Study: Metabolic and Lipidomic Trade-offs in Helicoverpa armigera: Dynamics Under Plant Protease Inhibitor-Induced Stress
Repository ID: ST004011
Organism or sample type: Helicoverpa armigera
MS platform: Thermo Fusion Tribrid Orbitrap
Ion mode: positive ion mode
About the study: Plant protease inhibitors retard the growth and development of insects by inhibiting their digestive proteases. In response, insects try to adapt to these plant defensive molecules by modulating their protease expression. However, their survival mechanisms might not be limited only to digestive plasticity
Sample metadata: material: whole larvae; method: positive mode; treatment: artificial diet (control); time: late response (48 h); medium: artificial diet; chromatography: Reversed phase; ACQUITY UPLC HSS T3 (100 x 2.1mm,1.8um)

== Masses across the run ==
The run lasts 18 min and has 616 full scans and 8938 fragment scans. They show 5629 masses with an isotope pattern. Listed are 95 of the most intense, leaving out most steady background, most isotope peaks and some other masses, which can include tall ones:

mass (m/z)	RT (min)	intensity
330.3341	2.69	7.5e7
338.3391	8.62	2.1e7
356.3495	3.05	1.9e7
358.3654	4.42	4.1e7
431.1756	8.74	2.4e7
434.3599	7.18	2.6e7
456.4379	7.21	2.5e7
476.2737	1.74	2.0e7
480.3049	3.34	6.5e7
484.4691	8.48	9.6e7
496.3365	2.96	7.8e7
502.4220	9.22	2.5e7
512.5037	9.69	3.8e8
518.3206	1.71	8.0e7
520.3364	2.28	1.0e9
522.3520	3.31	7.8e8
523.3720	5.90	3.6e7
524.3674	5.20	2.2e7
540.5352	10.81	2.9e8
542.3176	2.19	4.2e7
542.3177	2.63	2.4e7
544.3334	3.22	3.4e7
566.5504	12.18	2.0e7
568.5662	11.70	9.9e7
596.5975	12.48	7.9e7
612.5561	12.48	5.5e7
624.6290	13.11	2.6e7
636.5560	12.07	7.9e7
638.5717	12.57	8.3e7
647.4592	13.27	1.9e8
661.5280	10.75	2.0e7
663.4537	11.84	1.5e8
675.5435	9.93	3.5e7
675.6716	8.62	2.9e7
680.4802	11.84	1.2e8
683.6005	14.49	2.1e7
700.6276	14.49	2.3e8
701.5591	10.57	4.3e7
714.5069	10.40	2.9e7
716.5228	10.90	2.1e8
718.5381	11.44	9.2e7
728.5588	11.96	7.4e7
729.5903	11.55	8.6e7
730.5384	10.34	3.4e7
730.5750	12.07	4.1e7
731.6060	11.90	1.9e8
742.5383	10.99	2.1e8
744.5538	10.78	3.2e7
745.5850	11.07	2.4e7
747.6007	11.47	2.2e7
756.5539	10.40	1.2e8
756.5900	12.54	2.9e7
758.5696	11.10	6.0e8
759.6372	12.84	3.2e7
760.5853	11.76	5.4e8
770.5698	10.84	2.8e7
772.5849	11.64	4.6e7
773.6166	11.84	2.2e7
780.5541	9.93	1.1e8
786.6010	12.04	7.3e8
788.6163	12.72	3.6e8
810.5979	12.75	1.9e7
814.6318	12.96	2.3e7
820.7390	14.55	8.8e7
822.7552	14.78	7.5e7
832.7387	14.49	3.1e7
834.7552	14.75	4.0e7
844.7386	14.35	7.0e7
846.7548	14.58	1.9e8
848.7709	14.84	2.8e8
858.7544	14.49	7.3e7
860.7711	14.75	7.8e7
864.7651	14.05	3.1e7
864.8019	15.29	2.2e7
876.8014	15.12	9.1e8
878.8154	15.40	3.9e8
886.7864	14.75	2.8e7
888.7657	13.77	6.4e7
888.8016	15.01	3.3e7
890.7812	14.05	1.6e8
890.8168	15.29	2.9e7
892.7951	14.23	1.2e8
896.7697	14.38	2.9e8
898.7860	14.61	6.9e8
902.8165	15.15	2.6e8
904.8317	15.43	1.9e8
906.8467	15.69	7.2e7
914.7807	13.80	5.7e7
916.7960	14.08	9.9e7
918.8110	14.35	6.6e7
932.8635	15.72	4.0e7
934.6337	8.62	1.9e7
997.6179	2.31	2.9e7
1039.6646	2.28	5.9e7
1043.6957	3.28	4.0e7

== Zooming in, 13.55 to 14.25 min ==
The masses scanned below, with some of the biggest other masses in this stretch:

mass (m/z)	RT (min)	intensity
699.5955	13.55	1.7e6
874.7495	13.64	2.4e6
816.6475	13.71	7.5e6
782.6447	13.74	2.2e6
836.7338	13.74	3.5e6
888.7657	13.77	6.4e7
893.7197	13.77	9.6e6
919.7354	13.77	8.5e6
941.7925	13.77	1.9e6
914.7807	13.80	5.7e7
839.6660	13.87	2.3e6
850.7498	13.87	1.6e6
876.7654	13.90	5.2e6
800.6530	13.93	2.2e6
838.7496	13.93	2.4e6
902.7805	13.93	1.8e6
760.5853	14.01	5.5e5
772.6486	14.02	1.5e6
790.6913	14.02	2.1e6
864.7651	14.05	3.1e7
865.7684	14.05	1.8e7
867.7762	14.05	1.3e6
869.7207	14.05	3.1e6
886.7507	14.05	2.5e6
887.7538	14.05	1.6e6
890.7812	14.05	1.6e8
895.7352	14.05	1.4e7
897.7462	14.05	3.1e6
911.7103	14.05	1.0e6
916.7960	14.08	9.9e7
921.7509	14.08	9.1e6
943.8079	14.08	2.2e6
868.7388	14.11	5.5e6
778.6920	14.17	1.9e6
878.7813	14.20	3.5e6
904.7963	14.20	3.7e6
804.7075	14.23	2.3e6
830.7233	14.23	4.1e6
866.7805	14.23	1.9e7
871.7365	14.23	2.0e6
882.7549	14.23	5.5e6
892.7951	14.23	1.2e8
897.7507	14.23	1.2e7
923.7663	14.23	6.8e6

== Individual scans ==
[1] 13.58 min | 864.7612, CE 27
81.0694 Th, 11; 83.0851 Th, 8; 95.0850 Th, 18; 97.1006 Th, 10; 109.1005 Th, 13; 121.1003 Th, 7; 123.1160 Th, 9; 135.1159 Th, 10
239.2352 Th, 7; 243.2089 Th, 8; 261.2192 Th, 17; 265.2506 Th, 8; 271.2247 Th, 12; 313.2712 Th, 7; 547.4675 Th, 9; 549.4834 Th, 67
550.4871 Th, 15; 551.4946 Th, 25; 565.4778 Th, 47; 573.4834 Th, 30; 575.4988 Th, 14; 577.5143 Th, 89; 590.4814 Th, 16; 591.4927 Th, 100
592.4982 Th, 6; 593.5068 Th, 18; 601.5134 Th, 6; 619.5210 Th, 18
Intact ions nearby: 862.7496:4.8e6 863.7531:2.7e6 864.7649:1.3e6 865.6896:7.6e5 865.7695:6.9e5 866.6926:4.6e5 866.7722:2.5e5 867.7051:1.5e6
Tentative composition C53H102NO7+.
Fragment ions:
81.0694: C6H9+
83.0851: C6H11+
95.0850: C7H11+
97.1006: C7H13+
109.1005: C8H13+
121.1003: C9H13+
123.1160: C9H15+
135.1159: C10H15+
239.2352: C16H31O+
243.2089: C18H27+
261.2192: C18H29O+
265.2506: C18H33O+
271.2247: C16H31O3+
313.2712: C19H37O3+
547.4675: C35H63O4+
549.4834: C35H65O4+
565.4778: C35H65O5+
575.4988: C37H67O4+
577.5143: C37H69O4+
591.4927: C37H67O5+
593.5068: C37H69O5+
619.5210: C39H71O5+

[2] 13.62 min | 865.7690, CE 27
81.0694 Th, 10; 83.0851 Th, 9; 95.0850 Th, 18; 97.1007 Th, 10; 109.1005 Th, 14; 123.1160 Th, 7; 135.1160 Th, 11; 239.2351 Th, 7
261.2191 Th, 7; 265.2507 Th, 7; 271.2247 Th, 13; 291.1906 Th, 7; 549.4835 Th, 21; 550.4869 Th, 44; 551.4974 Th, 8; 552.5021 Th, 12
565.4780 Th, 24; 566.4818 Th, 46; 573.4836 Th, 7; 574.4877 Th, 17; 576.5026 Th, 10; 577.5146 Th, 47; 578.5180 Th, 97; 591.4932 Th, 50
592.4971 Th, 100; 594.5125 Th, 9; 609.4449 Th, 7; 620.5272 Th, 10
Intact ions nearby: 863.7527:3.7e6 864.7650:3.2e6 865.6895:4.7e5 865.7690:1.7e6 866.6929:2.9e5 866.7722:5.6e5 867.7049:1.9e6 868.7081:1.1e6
The ion is C53H102NO7+. What was isolated is the M+1 isotope of that ion.

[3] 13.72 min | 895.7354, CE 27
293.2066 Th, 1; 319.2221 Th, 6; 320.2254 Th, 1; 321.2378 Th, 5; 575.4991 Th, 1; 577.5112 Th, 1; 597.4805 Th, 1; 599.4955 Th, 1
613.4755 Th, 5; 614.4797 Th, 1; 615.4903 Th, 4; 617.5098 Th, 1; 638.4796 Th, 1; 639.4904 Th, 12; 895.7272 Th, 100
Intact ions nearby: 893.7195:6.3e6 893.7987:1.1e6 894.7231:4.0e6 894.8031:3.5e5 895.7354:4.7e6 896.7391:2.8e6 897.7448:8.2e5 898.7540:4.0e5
Tentative composition C55H100NaO7+.
Fragment ions:
293.2066: C16H30NaO3+
639.4904: C39H68NaO5+
895.7272: C55H100NaO7+ precursor

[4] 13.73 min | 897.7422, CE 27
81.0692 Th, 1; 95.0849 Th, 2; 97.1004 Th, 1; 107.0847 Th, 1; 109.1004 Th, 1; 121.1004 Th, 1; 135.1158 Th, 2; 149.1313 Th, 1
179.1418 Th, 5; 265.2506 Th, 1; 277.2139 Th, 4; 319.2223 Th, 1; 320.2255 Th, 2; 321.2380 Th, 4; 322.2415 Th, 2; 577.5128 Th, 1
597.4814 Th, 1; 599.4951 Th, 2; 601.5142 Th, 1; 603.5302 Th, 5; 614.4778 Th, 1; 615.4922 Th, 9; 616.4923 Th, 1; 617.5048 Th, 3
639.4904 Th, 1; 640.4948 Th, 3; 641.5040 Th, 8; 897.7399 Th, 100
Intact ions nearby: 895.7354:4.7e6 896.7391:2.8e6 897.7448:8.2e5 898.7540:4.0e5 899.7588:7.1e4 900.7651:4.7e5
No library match. No formula scored well. By mass alone: 149.1313 C11H17+, 135.1158 C10H15+, 121.1004 C9H13+, 109.1004 C8H13+, 107.0847 C8H11+, 97.1004 C7H13+, 95.0849 C7H11+, 81.0692 C6H9+.

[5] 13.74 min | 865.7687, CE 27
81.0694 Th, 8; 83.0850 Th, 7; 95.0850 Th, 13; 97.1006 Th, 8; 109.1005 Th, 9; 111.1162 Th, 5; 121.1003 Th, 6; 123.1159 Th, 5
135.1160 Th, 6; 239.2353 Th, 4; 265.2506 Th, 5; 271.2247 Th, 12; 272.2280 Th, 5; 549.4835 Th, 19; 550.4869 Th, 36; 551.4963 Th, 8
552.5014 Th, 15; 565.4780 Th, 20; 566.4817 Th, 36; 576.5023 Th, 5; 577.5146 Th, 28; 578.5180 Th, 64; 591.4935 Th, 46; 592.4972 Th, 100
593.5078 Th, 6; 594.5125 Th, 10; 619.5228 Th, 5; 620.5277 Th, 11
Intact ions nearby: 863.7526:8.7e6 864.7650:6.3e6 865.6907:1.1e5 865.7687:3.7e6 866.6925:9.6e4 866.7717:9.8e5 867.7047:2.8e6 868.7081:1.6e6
Tentative composition C53H102NO7+. What was isolated is the M+1 isotope of that ion.

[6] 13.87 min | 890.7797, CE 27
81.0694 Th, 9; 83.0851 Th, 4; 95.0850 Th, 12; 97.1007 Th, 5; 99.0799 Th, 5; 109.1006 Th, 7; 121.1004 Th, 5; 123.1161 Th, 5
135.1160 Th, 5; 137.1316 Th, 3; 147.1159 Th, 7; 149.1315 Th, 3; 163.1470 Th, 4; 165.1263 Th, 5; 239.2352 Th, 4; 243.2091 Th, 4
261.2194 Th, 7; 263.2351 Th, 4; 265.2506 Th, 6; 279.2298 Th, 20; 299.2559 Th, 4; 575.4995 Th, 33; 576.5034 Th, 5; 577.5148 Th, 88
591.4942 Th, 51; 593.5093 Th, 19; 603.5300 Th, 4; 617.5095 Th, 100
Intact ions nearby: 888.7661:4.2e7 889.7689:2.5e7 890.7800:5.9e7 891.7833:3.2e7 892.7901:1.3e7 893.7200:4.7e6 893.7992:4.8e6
Appears at about the same time as scan 3, and together they fit one molecule, C55H100O7, as [M+Na]+ there and [M+NH4]+ here. Tentative: TG 52:3;O (C55H100O7, [M+NH4]+). Only the total of carbons and double bonds is known.
Fragment ions:
279.2298: C18H31O2+
575.4995: C37H67O4+
577.5148: C37H69O4+
591.4942: C37H67O5+
593.5093: C37H69O5+
617.5095: C39H69O5+

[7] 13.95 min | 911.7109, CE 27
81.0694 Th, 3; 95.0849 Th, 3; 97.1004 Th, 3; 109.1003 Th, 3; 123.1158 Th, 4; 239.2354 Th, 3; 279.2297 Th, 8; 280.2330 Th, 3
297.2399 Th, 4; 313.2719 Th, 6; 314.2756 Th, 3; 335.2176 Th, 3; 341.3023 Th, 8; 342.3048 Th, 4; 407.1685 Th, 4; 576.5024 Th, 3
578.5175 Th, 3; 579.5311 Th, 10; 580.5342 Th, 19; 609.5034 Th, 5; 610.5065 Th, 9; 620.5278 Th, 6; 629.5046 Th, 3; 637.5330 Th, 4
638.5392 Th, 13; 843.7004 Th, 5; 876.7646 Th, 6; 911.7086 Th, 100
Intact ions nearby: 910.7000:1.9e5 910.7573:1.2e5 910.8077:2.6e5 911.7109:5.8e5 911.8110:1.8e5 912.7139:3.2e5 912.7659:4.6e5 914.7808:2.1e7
Elutes with scan 6, and together they fit one molecule, C55H100O7, as [M+NH4]+ there and [M+K]+ here. So this ion is probably C55H100KO7+.
Fragment ions:
81.0694: C6H9+
95.0849: C7H11+
97.1004: C7H13+
109.1003: C8H13+
123.1158: C9H15+
239.2354: C16H31O+
279.2297: C18H31O2+
297.2399: C18H33O3+
313.2719: C19H37O3+
335.2176: C20H31O4+
341.3023: C21H41O3+
579.5311: C37H71O4+
609.5034: C37H69O6+
629.5046: C40H69O5+
911.7086: C55H100KO7+ precursor

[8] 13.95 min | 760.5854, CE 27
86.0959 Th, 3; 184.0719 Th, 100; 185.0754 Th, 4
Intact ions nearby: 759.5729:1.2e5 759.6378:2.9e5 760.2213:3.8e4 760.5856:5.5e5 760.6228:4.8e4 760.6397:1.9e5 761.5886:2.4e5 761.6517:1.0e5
C42H83NO8P+; most likely C42H82NO8P as [M+H]+. No structure assigned. Estimated probability 0.94.
Fragment ions:
184.0719: C5H15NO4P+

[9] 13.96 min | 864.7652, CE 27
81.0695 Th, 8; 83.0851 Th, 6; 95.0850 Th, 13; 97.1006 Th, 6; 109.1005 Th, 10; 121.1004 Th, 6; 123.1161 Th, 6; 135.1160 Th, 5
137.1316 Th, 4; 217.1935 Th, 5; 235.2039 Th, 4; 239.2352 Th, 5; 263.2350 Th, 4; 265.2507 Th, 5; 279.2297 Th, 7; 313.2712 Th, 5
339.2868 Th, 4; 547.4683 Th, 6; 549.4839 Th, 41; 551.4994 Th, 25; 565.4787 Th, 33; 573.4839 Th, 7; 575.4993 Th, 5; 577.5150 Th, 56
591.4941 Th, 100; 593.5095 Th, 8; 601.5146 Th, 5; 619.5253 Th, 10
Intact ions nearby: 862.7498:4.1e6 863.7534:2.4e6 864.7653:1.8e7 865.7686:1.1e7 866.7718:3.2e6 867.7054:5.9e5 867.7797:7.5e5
Tentative composition C53H102NO7+.
Fragment ions:
81.0695: C6H9+
83.0851: C6H11+
95.0850: C7H11+
97.1006: C7H13+
109.1005: C8H13+
121.1004: C9H13+
123.1161: C9H15+
135.1160: C10H15+
137.1316: C10H17+
217.1935: C16H25+
235.2039: C16H27O+
239.2352: C16H31O+
265.2507: C18H33O+
279.2297: C18H31O2+
313.2712: C19H37O3+
339.2868: C21H39O3+
547.4683: C35H63O4+
549.4839: C35H65O4+
551.4994: C35H67O4+
565.4787: C35H65O5+
575.4993: C37H67O4+
577.5150: C37H69O4+
591.4941: C37H67O5+
593.5095: C37H69O5+
619.5253: C39H71O5+

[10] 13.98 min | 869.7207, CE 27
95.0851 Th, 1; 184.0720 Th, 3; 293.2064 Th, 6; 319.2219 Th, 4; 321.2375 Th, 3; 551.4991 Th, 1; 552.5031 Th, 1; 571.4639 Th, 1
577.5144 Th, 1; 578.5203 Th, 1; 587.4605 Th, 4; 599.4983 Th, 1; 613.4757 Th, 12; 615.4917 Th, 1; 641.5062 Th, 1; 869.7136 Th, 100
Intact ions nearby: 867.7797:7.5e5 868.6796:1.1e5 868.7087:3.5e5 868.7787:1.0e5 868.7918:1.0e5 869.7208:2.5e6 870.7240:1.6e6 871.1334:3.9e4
Tentative composition C53H98NaO7+.
Fragment ions:
95.0851: C7H11+
293.2064: C16H30NaO3+
319.2219: C18H32NaO3+
321.2375: C18H34NaO3+
613.4757: C37H66NaO5+
641.5062: C39H70NaO5+
869.7136: C53H98NaO7+ precursor

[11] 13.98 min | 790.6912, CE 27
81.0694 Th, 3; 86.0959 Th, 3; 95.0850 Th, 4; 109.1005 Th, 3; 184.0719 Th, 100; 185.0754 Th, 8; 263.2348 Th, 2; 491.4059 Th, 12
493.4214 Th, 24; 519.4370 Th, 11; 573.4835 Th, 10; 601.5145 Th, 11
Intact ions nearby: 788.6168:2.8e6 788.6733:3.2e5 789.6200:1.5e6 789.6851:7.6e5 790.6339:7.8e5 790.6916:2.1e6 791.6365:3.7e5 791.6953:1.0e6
Probably SM 40:0;O2, C45H93N2O6P, as [M+H]+. What was isolated is the M+1 isotope of that ion. Estimated probability 0.80.

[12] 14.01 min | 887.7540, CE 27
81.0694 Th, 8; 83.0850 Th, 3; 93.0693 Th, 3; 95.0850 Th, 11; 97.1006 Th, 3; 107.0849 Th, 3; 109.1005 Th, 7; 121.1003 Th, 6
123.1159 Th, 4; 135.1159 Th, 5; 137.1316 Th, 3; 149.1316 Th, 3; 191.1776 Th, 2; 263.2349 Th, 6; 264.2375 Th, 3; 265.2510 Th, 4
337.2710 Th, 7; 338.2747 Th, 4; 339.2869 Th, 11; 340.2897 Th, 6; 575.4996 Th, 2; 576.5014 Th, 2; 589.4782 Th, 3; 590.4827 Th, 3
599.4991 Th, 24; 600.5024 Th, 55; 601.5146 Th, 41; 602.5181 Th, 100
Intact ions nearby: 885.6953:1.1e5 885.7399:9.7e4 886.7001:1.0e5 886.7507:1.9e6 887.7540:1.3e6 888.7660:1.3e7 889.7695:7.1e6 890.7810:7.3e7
Tentative composition C55H100NO7+.

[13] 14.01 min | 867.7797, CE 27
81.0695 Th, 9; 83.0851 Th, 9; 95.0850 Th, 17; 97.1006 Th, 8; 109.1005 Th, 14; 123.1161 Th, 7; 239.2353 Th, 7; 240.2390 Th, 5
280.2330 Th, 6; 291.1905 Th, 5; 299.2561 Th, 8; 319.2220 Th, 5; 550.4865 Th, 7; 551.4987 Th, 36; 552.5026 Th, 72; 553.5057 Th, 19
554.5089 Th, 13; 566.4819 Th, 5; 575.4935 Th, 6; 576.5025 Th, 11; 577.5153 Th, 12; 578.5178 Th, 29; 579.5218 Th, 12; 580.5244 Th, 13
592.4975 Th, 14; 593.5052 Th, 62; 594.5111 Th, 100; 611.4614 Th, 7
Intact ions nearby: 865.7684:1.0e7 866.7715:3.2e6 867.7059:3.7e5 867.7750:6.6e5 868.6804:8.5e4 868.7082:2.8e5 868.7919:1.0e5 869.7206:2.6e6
Tentative composition C52H103N2O7+. This ion alone may not settle the call.

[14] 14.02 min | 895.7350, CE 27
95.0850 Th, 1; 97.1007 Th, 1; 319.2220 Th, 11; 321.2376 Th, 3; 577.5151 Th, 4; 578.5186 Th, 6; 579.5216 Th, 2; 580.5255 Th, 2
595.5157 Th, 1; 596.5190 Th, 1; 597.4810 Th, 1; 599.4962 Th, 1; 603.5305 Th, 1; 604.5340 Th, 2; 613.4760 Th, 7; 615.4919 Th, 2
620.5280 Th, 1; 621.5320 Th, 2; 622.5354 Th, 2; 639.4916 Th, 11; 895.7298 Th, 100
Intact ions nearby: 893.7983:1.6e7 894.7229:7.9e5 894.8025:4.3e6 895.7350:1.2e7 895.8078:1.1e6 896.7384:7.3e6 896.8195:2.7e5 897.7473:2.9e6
Comes out with scan 6, and the two masses fit one molecule, C55H100O7, as [M+NH4]+ there and [M+Na]+ here. The ion is then C55H100NaO7+.
Fragment ions:
95.0850: C7H11+
97.1007: C7H13+
639.4916: C39H68NaO5+
895.7298: C55H100NaO7+ precursor

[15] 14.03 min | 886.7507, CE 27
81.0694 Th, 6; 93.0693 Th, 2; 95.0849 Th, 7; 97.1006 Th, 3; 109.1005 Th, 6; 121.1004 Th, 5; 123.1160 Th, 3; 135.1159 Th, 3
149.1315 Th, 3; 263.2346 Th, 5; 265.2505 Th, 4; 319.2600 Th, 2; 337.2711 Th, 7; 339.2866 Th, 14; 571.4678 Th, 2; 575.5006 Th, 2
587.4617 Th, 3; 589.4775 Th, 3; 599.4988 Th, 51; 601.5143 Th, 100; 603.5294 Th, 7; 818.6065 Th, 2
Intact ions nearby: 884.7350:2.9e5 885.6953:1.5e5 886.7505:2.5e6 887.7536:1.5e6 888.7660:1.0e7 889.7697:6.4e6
The ion is C53H101NNaO7+. This ion alone may not settle the call. Estimated probability 0.96.
Fragment ions:
81.0694: C6H9+
95.0849: C7H11+
109.1005: C8H13+
121.1004: C9H13+
599.4988: C37H68NaO4+

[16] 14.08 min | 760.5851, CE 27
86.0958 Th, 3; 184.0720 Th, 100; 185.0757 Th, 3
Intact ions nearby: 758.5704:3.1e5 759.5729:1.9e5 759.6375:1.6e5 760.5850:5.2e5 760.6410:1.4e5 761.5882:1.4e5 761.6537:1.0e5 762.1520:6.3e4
C42H83NO8P+; most likely C42H82NO8P as [M+H]+. No structure assigned. Estimated probability 0.94. Likely class: Glycerophospholipids.
Fragment ions:
184.0720: C5H15NO4P+

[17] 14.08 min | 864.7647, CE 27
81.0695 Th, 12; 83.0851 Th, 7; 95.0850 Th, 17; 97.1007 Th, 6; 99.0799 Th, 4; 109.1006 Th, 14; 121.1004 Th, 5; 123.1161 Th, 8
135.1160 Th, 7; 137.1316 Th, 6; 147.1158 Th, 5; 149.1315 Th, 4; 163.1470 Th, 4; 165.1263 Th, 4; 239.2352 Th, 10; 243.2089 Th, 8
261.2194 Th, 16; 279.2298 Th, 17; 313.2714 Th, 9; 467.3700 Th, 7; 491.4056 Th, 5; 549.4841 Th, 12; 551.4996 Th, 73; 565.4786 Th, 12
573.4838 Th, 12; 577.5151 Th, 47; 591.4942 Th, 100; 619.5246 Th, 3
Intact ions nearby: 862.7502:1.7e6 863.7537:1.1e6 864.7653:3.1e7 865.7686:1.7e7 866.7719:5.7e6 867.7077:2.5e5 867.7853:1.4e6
Tentative composition C53H102NO7+.
Fragment ions:
81.0695: C6H9+
83.0851: C6H11+
95.0850: C7H11+
97.1007: C7H13+
109.1006: C8H13+
121.1004: C9H13+
123.1161: C9H15+
135.1160: C10H15+
137.1316: C10H17+
147.1158: C11H15+
149.1315: C11H17+
163.1470: C12H19+
165.1263: C11H17O+
239.2352: C16H31O+
243.2089: C18H27+
261.2194: C18H29O+
279.2298: C18H31O2+
313.2714: C19H37O3+
467.3700: C28H51O5+
491.4056: C31H55O4+
549.4841: C35H65O4+
551.4996: C35H67O4+
565.4786: C35H65O5+
577.5151: C37H69O4+
591.4942: C37H67O5+

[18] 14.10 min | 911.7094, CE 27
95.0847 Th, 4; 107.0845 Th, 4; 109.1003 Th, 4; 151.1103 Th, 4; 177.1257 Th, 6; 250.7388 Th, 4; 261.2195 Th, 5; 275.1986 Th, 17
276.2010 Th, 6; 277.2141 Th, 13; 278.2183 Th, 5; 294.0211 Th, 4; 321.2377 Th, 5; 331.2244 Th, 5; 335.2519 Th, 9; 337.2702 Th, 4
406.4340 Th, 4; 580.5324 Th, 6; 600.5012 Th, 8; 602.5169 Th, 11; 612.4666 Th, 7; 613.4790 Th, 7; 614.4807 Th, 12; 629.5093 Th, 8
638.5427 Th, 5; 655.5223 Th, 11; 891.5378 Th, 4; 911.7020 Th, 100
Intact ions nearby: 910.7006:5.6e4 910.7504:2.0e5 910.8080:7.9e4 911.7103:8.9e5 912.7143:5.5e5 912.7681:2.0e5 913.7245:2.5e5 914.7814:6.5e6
This mass peaks at the same time as that of scan 6, and the two masses fit one molecule, C55H100O7, as [M+NH4]+ there and [M+K]+ here. So this ion is probably C55H100KO7+.
Fragment ions:
95.0847: C7H11+
107.0845: C8H11+
109.1003: C8H13+
151.1103: C10H15O+
177.1257: C12H17O+
261.2195: C18H29O+
275.1986: C18H27O2+
277.2141: C18H29O2+
321.2377: C20H33O3+
331.2244: C21H31O3+
337.2702: C21H37O3+
629.5093: C40H69O5+
911.7020: C55H100KO7+ precursor

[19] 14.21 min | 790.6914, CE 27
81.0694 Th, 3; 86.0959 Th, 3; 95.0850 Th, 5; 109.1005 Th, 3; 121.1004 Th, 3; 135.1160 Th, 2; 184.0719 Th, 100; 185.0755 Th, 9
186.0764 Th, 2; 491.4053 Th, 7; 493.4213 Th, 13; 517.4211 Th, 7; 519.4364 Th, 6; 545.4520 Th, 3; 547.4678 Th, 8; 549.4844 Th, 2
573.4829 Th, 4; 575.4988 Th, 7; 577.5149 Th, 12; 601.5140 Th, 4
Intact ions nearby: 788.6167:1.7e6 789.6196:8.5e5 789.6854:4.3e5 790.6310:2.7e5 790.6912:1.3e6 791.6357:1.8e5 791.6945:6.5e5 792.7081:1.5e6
Probably SM 40:0;O2, C45H93N2O6P, as [M+H]+. What was isolated is the M+1 isotope of that ion. Estimated probability 0.81.

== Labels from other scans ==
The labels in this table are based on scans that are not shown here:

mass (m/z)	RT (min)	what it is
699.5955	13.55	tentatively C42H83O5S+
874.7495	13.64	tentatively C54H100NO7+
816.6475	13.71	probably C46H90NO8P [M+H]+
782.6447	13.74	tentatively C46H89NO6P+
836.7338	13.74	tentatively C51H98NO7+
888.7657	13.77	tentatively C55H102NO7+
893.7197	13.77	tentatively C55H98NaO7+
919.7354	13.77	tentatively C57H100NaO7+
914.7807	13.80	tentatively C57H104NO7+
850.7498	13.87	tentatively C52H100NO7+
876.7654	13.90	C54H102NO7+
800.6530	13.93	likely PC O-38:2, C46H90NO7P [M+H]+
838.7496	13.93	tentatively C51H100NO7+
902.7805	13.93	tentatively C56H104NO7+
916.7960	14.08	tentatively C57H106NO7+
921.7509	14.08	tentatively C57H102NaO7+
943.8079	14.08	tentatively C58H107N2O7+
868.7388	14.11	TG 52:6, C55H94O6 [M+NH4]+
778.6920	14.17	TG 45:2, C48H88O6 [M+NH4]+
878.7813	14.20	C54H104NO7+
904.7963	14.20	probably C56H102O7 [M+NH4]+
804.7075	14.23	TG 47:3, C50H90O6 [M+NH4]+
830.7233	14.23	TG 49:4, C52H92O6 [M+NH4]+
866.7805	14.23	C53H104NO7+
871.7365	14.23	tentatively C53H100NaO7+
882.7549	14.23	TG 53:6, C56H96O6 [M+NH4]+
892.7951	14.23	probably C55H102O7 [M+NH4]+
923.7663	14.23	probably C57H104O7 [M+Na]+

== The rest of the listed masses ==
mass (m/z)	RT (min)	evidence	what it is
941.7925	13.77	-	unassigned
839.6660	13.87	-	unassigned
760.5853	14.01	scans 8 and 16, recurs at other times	probably C42H82NO8P [M+H]+ (perhaps background, or a peak's tail)
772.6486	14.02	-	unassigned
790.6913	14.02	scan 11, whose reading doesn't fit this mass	unassigned
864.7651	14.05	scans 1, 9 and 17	tentatively C53H102NO7+
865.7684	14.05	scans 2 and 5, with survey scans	probably an isotope peak of 864.7651
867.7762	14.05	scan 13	tentatively C52H103N2O7+
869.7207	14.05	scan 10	tentatively C53H98NaO7+
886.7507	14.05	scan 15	probably C53H101NNaO7+
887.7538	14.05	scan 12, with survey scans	probably an isotope peak of 886.7507
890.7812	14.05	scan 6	tentatively TG 52:3;O or an isomer, C55H100O7 [M+NH4]+
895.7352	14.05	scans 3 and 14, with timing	probably [M+Na]+ of the molecule that gives 890.7812 (tentatively TG 52:3;O or an isomer)
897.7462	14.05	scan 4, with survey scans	probably an isotope peak of 895.7352
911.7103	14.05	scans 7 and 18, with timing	probably [M+K]+ of the molecule that gives 890.7812 (tentatively TG 52:3;O or an isomer)
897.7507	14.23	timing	probably [M+Na]+ of the molecule that gives 892.7951 (C55H102O7)

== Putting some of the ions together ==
- At 14.05 min, 3 masses probably come from one molecule, tentatively TG 52:3;O or an isomer (C55H100O7): 890.7812 [M+NH4]+, 895.7352 [M+Na]+ and 911.7103 [M+K]+.
- At 14.23 min, 2 masses probably come from one molecule, C55H102O7: 892.7951 [M+NH4]+ and 897.7507 [M+Na]+.